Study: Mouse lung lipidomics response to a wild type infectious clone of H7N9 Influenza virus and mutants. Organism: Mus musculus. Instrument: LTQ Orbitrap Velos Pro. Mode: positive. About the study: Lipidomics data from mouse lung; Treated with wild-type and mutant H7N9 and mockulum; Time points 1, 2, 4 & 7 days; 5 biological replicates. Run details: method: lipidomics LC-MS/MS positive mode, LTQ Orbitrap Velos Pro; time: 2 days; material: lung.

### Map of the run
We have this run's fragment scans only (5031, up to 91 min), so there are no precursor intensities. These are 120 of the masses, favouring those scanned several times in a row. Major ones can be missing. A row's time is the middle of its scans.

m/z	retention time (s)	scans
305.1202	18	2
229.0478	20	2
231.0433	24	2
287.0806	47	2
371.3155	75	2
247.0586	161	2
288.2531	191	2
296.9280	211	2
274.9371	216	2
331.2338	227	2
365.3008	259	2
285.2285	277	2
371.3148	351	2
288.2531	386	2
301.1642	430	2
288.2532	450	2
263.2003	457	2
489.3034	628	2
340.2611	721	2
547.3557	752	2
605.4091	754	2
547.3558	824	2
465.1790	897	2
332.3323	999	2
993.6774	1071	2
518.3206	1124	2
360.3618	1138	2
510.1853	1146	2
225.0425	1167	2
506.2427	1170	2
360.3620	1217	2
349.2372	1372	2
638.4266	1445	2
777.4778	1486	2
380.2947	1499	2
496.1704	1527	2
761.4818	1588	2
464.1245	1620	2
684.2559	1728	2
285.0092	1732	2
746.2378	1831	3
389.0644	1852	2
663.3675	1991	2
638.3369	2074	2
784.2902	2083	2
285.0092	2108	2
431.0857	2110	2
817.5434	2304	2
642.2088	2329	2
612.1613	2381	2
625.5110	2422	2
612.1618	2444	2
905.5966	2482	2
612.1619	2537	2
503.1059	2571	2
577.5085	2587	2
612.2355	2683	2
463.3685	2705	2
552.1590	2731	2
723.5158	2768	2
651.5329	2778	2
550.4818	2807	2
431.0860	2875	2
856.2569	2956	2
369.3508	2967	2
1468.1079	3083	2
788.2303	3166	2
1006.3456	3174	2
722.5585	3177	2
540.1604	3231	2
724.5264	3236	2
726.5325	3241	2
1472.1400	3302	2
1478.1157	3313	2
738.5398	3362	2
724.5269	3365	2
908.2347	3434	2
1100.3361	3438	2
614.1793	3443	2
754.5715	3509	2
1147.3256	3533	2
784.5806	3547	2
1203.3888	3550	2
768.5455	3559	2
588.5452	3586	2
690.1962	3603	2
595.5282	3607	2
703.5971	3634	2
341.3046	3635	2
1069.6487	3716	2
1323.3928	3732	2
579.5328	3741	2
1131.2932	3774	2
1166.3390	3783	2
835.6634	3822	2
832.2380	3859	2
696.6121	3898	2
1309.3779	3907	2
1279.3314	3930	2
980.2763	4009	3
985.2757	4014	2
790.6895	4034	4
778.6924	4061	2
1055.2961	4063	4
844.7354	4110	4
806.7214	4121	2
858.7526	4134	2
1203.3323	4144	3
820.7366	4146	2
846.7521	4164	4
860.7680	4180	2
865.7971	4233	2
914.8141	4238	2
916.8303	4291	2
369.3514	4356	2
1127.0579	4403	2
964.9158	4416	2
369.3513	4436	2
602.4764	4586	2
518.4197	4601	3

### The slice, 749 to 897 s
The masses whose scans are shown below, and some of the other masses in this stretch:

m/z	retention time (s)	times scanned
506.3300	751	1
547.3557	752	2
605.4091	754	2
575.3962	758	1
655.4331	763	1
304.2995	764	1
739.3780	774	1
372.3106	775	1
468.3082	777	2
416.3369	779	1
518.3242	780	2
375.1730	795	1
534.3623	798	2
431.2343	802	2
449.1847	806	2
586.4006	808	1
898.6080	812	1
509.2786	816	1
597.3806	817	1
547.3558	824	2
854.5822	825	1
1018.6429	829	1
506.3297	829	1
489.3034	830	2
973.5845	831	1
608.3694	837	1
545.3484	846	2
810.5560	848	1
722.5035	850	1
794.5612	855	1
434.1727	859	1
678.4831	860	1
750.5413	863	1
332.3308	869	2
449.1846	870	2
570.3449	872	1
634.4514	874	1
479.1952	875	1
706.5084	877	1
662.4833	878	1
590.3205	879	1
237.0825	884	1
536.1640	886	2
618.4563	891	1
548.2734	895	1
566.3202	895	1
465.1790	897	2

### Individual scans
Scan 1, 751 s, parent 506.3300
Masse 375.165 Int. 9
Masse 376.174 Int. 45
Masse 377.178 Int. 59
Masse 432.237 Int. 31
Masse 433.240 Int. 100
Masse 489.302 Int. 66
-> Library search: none. Formula: undetermined.

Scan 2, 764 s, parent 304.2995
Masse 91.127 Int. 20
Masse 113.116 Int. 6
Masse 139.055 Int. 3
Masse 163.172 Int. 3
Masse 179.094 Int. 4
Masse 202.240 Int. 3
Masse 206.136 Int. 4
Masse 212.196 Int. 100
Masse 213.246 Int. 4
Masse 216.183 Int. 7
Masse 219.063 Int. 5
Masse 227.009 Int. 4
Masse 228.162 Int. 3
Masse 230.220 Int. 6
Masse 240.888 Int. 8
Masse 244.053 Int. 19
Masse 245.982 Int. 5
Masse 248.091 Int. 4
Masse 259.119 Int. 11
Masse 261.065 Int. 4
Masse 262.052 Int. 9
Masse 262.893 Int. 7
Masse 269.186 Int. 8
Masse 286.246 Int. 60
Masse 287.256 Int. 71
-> The ion is C21H38N+. This scan alone may not settle the call.

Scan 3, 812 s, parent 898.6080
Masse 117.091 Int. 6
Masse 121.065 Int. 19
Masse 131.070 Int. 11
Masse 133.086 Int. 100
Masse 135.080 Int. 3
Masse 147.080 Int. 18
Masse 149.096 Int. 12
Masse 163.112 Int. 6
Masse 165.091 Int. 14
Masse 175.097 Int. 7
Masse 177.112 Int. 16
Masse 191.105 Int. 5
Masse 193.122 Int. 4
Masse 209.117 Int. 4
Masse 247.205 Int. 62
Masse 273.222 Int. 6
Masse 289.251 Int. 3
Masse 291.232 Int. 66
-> [M+NH4]+ of C45H84O16; a weak lead is CCCCCCCCCc1ccc(OCCOCCOCCOCCOCCOCCOCCOCCOCCOCCOCCOCCOCCOCCOCCO)cc1 or something close to it.
Assigned peaks: 117.091 C6H13O2+; 121.065 C8H9O+; 131.070 C6H11O3+; 133.086 C6H13O3+; 147.080 C10H11O+; 149.096 C10H13O+; 163.112 C11H15O+; 165.091 C10H13O2+; 175.097 C8H15O4+; 177.112 C8H17O4+; 193.122 C12H17O2+; 209.117 C12H17O3+; 247.205 C17H27O+; 291.232 C19H31O2+
Possible structures for C45H84O16 [M+NH4]+ (probability): CCCCCCCCCc1ccc(OCCOCCOCCOCCOCCOCCOCCOCCOCCOCCOCCOCCOCCOCCOCCO)cc1, p=17%; CCCCCC(C)(CC)c1ccc(OCCOCCOCCOCCOCCOCCOCCOCCOCCOCCOCCOCCOCCOCCOCCO)cc1, p=4%; none of these, p=79%

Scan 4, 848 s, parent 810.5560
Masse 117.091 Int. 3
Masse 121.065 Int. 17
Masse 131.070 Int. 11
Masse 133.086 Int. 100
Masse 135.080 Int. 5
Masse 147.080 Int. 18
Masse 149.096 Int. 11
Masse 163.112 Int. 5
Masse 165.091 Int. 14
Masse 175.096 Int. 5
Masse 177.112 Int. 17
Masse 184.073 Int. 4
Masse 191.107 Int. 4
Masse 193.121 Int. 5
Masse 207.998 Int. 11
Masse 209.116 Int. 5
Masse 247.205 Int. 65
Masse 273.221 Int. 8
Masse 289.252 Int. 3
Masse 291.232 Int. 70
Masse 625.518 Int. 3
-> [M+NH4]+ of C41H76O14; a weak lead is CCCCCCCCCc1ccc(OCCOCCOCCOCCOCCOCCOCCOCCOCCOCCOCCOCCOCCO)cc1 or something close to it.
Assigned peaks: 121.065 C8H9O+; 131.070 C6H11O3+; 133.086 C6H13O3+; 135.080 C9H11O+; 147.080 C10H11O+; 149.096 C10H13O+; 163.112 C11H15O+; 165.091 C10H13O2+; 175.096 C8H15O4+; 177.112 C8H17O4+; 193.121 C12H17O2+; 209.116 C12H17O3+; 247.205 C17H27O+; 273.221 C19H29O+; 291.232 C19H31O2+
Possible structures for C41H76O14 [M+NH4]+ (probability): CCCCCCCCCc1ccc(OCCOCCOCCOCCOCCOCCOCCOCCOCCOCCOCCOCCOCCO)cc1, p=33%; CCC(C)CCC(CC)c1ccc(OCCOCCOCCOCCOCCOCCOCCOCCOCCOCCOCCOCCOCCO)cc1, p=6%; CCCCCCC(C)(C)c1ccc(OCCOCCOCCOCCOCCOCCOCCOCCOCCOCCOCCOCCOCCO)cc1, p=5%; CCCCCC(C)(CC)c1ccc(OCCOCCOCCOCCOCCOCCOCCOCCOCCOCCOCCOCCOCCO)cc1, p=4%; none of these, p=52%

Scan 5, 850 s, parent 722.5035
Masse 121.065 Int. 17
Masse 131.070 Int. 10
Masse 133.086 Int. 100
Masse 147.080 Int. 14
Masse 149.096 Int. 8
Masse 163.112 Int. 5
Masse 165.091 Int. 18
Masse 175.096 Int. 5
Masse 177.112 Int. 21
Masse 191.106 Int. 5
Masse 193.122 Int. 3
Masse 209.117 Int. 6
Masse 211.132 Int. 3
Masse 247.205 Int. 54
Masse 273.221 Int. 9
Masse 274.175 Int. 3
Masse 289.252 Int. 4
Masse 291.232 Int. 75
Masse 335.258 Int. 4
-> [M+NH4]+ of C37H68O12; a weak lead is CCCCCCCCCc1ccc(OCCOCCOCCOCCOCCOCCOCCOCCOCCOCCOCCO)cc1 or something close to it. Likely class: Phenol ethers.
Assigned peaks: 121.065 C8H9O+; 131.070 C6H11O3+; 133.086 C6H13O3+; 147.080 C10H11O+; 149.096 C10H13O+; 163.112 C11H15O+; 165.091 C10H13O2+; 175.096 C8H15O4+; 177.112 C8H17O4+; 191.106 C12H15O2+; 209.117 C12H17O3+; 247.205 C17H27O+; 273.221 C19H29O+; 289.252 C20H33O+; 291.232 C19H31O2+
Possible structures for C37H68O12 [M+NH4]+ (probability): CCCCCCCCCc1ccc(OCCOCCOCCOCCOCCOCCOCCOCCOCCOCCOCCO)cc1, p=22%; CCCCCCC(C)(C)c1ccc(OCCOCCOCCOCCOCCOCCOCCOCCOCCOCCOCCO)cc1, p=5%; CCC(C)CCC(CC)c1ccc(OCCOCCOCCOCCOCCOCCOCCOCCOCCOCCOCCO)cc1, p=5%; CCCCCC(C)(CC)c1ccc(OCCOCCOCCOCCOCCOCCOCCOCCOCCOCCOCCO)cc1, p=4%; none of these, p=64%

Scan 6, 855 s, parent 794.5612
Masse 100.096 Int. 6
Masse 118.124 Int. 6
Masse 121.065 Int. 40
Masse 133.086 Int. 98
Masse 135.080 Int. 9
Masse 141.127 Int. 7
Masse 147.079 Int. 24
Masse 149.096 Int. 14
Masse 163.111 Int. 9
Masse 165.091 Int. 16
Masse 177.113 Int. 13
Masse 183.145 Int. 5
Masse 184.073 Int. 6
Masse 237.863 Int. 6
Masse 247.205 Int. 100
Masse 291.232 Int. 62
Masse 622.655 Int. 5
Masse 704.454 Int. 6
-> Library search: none. Formula: undetermined. Small ions: 141.127 C9H17O+, 121.065 C8H9O+.

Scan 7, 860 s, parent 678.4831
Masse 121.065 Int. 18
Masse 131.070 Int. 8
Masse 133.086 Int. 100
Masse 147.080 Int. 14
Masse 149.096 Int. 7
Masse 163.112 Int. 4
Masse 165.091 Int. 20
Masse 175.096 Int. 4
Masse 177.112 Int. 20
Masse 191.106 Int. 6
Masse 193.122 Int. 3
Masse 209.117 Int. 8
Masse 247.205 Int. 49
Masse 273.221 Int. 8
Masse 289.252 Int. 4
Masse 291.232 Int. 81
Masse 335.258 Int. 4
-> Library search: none. Tentative formulas, best first: C39H69NO6P+ 0.63. Assuming C39H69NO6P+: assigned ions: 335.258 C21H35O3+, 291.232 C19H31O2+, 273.221 C19H29O+, 247.205 C17H27O+, 209.117 C12H17O3+, 191.106 C12H15O2+, 165.091 C10H13O2+, 163.112 C11H15O+, 149.096 C10H13O+, 147.080 C10H11O+, 131.070 C6H11O3+, 121.065 C8H9O+.

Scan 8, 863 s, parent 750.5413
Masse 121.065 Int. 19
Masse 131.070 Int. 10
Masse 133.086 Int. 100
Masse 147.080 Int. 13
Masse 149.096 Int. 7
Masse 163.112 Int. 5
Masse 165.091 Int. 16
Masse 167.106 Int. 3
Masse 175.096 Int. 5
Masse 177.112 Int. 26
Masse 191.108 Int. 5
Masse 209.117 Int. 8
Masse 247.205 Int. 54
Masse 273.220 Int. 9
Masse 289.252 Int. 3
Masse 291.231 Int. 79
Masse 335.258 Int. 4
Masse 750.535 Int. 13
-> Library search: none. Tentative formulas, best first: C43H77NO7P+ 0.81. The first would be C43H76NO7P as [M+H]+. Assuming C43H77NO7P+: fragment formulas: 291.231 C19H31O2+, 273.220 C19H29O+, 247.205 C17H27O+, 209.117 C12H17O3+, 175.096 C8H15O4+, 165.091 C10H13O2+, 163.112 C11H15O+, 149.096 C10H13O+, 147.080 C10H11O+, 131.070 C6H11O3+, 121.065 C8H9O+.

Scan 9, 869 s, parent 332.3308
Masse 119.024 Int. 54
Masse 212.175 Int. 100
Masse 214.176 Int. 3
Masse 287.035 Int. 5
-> The ion is C23H42N+. This scan alone may not settle the call. Some main peaks are unassigned, so the spectrum may be mixed.

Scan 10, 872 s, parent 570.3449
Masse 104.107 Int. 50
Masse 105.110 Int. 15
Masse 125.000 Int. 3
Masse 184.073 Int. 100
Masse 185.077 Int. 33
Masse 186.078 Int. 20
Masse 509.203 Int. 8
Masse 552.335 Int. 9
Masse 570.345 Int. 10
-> Likely the lipid LPC 22:6 (C30H50NO7P, [M+H]+). The selected precursor is its M+2 isotope peak.

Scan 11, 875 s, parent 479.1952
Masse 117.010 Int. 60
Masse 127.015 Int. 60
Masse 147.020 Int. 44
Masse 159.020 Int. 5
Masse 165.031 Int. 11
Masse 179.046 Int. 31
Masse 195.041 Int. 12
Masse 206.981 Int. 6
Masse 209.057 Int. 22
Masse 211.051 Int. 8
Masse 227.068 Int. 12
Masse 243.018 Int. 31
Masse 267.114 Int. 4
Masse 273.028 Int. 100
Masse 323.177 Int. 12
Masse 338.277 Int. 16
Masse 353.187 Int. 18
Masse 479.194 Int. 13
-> Ion C21H37O8P2+, likely [M+H]+ of C21H36O8P2; structure open.
Assigned peaks: 127.015 C2H8O4P+; 147.020 C5H8O3P+; 159.020 C6H8O3P+; 165.031 C5H10O4P+; 179.046 C6H12O4P+; 195.041 C6H12O5P+; 206.981 C2H9O7P2+; 209.057 C7H14O5P+; 211.051 C10H12O3P+; 243.018 C6H13O6P2+; 273.028 C7H15O7P2+; 323.177 C18H28O3P+; 353.187 C19H30O4P+; 479.194 C21H37O8P2+ (precursor)
Possible structures for C21H36O8P2 [M+H]+ (probability): COP(=O)(OC)OCC1(CO)COP(Oc2ccc(C(C)(C)C)cc2C(C)(C)C)OC1 (in silico), p=13%; none of these, p=87%

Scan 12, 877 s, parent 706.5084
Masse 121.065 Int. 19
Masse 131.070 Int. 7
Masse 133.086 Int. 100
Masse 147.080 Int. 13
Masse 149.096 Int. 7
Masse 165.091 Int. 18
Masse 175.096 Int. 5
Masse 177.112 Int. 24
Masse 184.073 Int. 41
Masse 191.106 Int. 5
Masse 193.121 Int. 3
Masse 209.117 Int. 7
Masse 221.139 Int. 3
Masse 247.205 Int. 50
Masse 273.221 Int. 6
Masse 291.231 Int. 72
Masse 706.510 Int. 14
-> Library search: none. Tentative formulas, best first: C37H72NO11+ 0.73. The first would be C37H68O11 as [M+NH4]+. Assuming C37H72NO11+: fragments: 291.231 C19H31O2+, 273.221 C19H29O+, 247.205 C17H27O+, 209.117 C12H17O3+, 191.106 C12H15O2+, 175.096 C8H15O4+, 165.091 C10H13O2+, 149.096 C10H13O+, 147.080 C10H11O+, 131.070 C6H11O3+, 121.065 C8H9O+.

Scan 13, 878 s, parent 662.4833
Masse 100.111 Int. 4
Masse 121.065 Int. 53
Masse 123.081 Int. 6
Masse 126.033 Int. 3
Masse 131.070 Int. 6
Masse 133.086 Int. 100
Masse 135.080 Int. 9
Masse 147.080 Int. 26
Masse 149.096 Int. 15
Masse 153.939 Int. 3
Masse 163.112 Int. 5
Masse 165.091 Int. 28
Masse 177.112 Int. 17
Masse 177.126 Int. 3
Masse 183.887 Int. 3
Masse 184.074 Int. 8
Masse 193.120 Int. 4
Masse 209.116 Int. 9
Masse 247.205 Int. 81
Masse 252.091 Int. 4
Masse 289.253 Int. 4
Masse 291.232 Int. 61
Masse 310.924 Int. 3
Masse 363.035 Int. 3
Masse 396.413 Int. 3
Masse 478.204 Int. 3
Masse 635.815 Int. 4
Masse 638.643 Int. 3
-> Ion C35H68NO10+, likely [M+NH4]+ of C35H64O10; structure open.
Assigned peaks: 121.065 C8H9O+; 123.081 C8H11O+; 131.070 C6H11O3+; 135.080 C9H11O+; 147.080 C10H11O+; 149.096 C10H13O+; 163.112 C11H15O+; 165.091 C10H13O2+; 209.116 C12H17O3+; 247.205 C17H27O+; 291.232 C19H31O2+
Possible structures for C35H64O10 [M+NH4]+ (probability): CCCCCCCCCc1ccc(OCCOCCOCCOCCOCCOCCOCCOCCOCCOCC)cc1, p=18%; CCCCCCCCCCCc1ccc(OCCOCCOCCOCCOCCOCCOCCOCCOCCO)cc1 (in silico), p=4%; none of these, p=78%

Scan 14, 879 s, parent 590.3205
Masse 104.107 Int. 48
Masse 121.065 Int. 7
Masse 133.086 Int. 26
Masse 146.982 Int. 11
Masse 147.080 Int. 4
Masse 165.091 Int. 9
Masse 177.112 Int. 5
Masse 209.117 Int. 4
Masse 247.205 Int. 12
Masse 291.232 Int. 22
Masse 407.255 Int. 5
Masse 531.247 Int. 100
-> Likely the lipid LPC 22:6 (C30H50NO7P, [M+Na]+).
Assigned peaks: 104.107 C5H14NO+; 121.065 C8H9O+; 146.982 C2H5NaO4P+; 165.091 C10H13O2+; 247.205 C17H27O+; 291.232 C19H31O2+; 531.247 C27H41NaO7P+ (loss of C3H9N)

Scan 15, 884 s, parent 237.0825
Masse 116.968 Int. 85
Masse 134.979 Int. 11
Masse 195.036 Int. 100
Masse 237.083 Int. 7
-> Likely inorganic or metal-containing ion.

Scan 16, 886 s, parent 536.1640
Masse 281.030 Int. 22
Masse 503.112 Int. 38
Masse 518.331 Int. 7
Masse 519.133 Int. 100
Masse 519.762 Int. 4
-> Likely siloxane background ion. This scan alone may not settle the call.

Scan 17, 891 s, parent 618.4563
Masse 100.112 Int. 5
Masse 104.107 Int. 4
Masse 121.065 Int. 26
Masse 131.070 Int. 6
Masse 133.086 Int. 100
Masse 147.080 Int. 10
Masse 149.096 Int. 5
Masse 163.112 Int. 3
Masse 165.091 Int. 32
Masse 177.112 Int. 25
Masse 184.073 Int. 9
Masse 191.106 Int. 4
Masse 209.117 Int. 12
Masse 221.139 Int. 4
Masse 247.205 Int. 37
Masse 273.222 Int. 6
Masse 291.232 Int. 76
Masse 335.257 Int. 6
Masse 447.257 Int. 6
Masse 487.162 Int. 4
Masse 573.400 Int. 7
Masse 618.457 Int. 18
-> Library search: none. Tentative formulas, best first: C33H64NO9+ 0.67. The first would be C33H60O9 as [M+NH4]+. Assuming C33H64NO9+: peaks explained: 573.400 C31H57O9+, 447.257 C22H39O9+, 335.257 C21H35O3+, 291.232 C19H31O2+, 273.222 C19H29O+, 247.205 C17H27O+, 209.117 C12H17O3+, 191.106 C12H15O2+, 165.091 C10H13O2+, 149.096 C10H13O+, 147.080 C10H11O+, 131.070 C6H11O3+, 121.065 C8H9O+.

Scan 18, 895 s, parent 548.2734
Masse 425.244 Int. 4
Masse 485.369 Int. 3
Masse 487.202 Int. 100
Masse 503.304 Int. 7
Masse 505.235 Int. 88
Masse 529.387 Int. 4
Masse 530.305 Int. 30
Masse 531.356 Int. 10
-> The ion is C27H44NNaO7P+. This scan alone may not settle the call. Some main peaks are unassigned, so the spectrum may be mixed.

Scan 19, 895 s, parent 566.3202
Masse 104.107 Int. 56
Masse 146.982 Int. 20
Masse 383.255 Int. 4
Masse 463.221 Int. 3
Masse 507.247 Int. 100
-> Likely the lipid LPC 20:4 (C28H50NO7P, [M+Na]+).
Assigned peaks: 104.107 C5H14NO+; 146.982 C2H5NaO4P+; 507.247 C25H41NaO7P+ (loss of C3H9N)

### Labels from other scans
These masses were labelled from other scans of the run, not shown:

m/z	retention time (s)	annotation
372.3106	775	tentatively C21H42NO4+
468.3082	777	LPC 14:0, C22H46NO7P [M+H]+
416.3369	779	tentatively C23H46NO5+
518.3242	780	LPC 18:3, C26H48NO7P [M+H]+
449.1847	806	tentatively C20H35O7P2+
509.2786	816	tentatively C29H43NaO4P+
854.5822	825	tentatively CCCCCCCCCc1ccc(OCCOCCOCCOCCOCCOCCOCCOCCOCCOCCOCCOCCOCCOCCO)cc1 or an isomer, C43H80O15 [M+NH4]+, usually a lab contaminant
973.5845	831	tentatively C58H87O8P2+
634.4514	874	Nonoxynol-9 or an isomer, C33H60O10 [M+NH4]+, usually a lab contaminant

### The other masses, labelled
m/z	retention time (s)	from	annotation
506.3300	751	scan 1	unassigned
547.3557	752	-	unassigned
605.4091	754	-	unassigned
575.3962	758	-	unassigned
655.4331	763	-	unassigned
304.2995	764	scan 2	probably C21H38N+
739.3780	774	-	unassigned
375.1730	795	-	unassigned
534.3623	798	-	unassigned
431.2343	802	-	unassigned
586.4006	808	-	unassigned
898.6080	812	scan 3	tentatively CCCCCCCCCc1ccc(OCCOCCOCCOCCOCCOCCOCCOCCOCCOCCOCCOCCOCCOCCOCCO)cc1 or an isomer, C45H84O16 [M+NH4]+, usually a lab contaminant
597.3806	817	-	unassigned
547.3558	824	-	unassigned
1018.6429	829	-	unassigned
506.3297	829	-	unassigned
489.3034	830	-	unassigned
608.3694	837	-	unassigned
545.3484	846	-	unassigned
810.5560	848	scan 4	tentatively CCCCCCCCCc1ccc(OCCOCCOCCOCCOCCOCCOCCOCCOCCOCCOCCOCCOCCO)cc1 or an isomer, C41H76O14 [M+NH4]+, usually a lab contaminant
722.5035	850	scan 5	tentatively CCCCCCCCCc1ccc(OCCOCCOCCOCCOCCOCCOCCOCCOCCOCCOCCO)cc1 or an isomer, C37H68O12 [M+NH4]+, usually a lab contaminant
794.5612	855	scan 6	unassigned
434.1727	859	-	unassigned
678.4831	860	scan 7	unassigned
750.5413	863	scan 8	unassigned
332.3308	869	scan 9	probably C23H42N+ (the spectrum may be mixed)
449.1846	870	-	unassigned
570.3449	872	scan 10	perhaps an isotope peak of C30H51NO7P+
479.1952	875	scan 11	probably C21H36O8P2 [M+H]+
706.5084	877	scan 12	unassigned
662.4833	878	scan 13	probably C35H64O10 [M+NH4]+
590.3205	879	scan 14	likely LPC 22:6, C30H50NO7P [M+Na]+
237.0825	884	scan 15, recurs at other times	probably an inorganic or metal-containing ion (perhaps background, or a peak's tail)
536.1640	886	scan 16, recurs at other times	probably a siloxane background ion (perhaps background, or a peak's tail)
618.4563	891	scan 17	unassigned
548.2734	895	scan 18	probably C27H44NNaO7P+ (the spectrum may be mixed)
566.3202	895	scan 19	likely LPC 20:4, C28H50NO7P [M+Na]+
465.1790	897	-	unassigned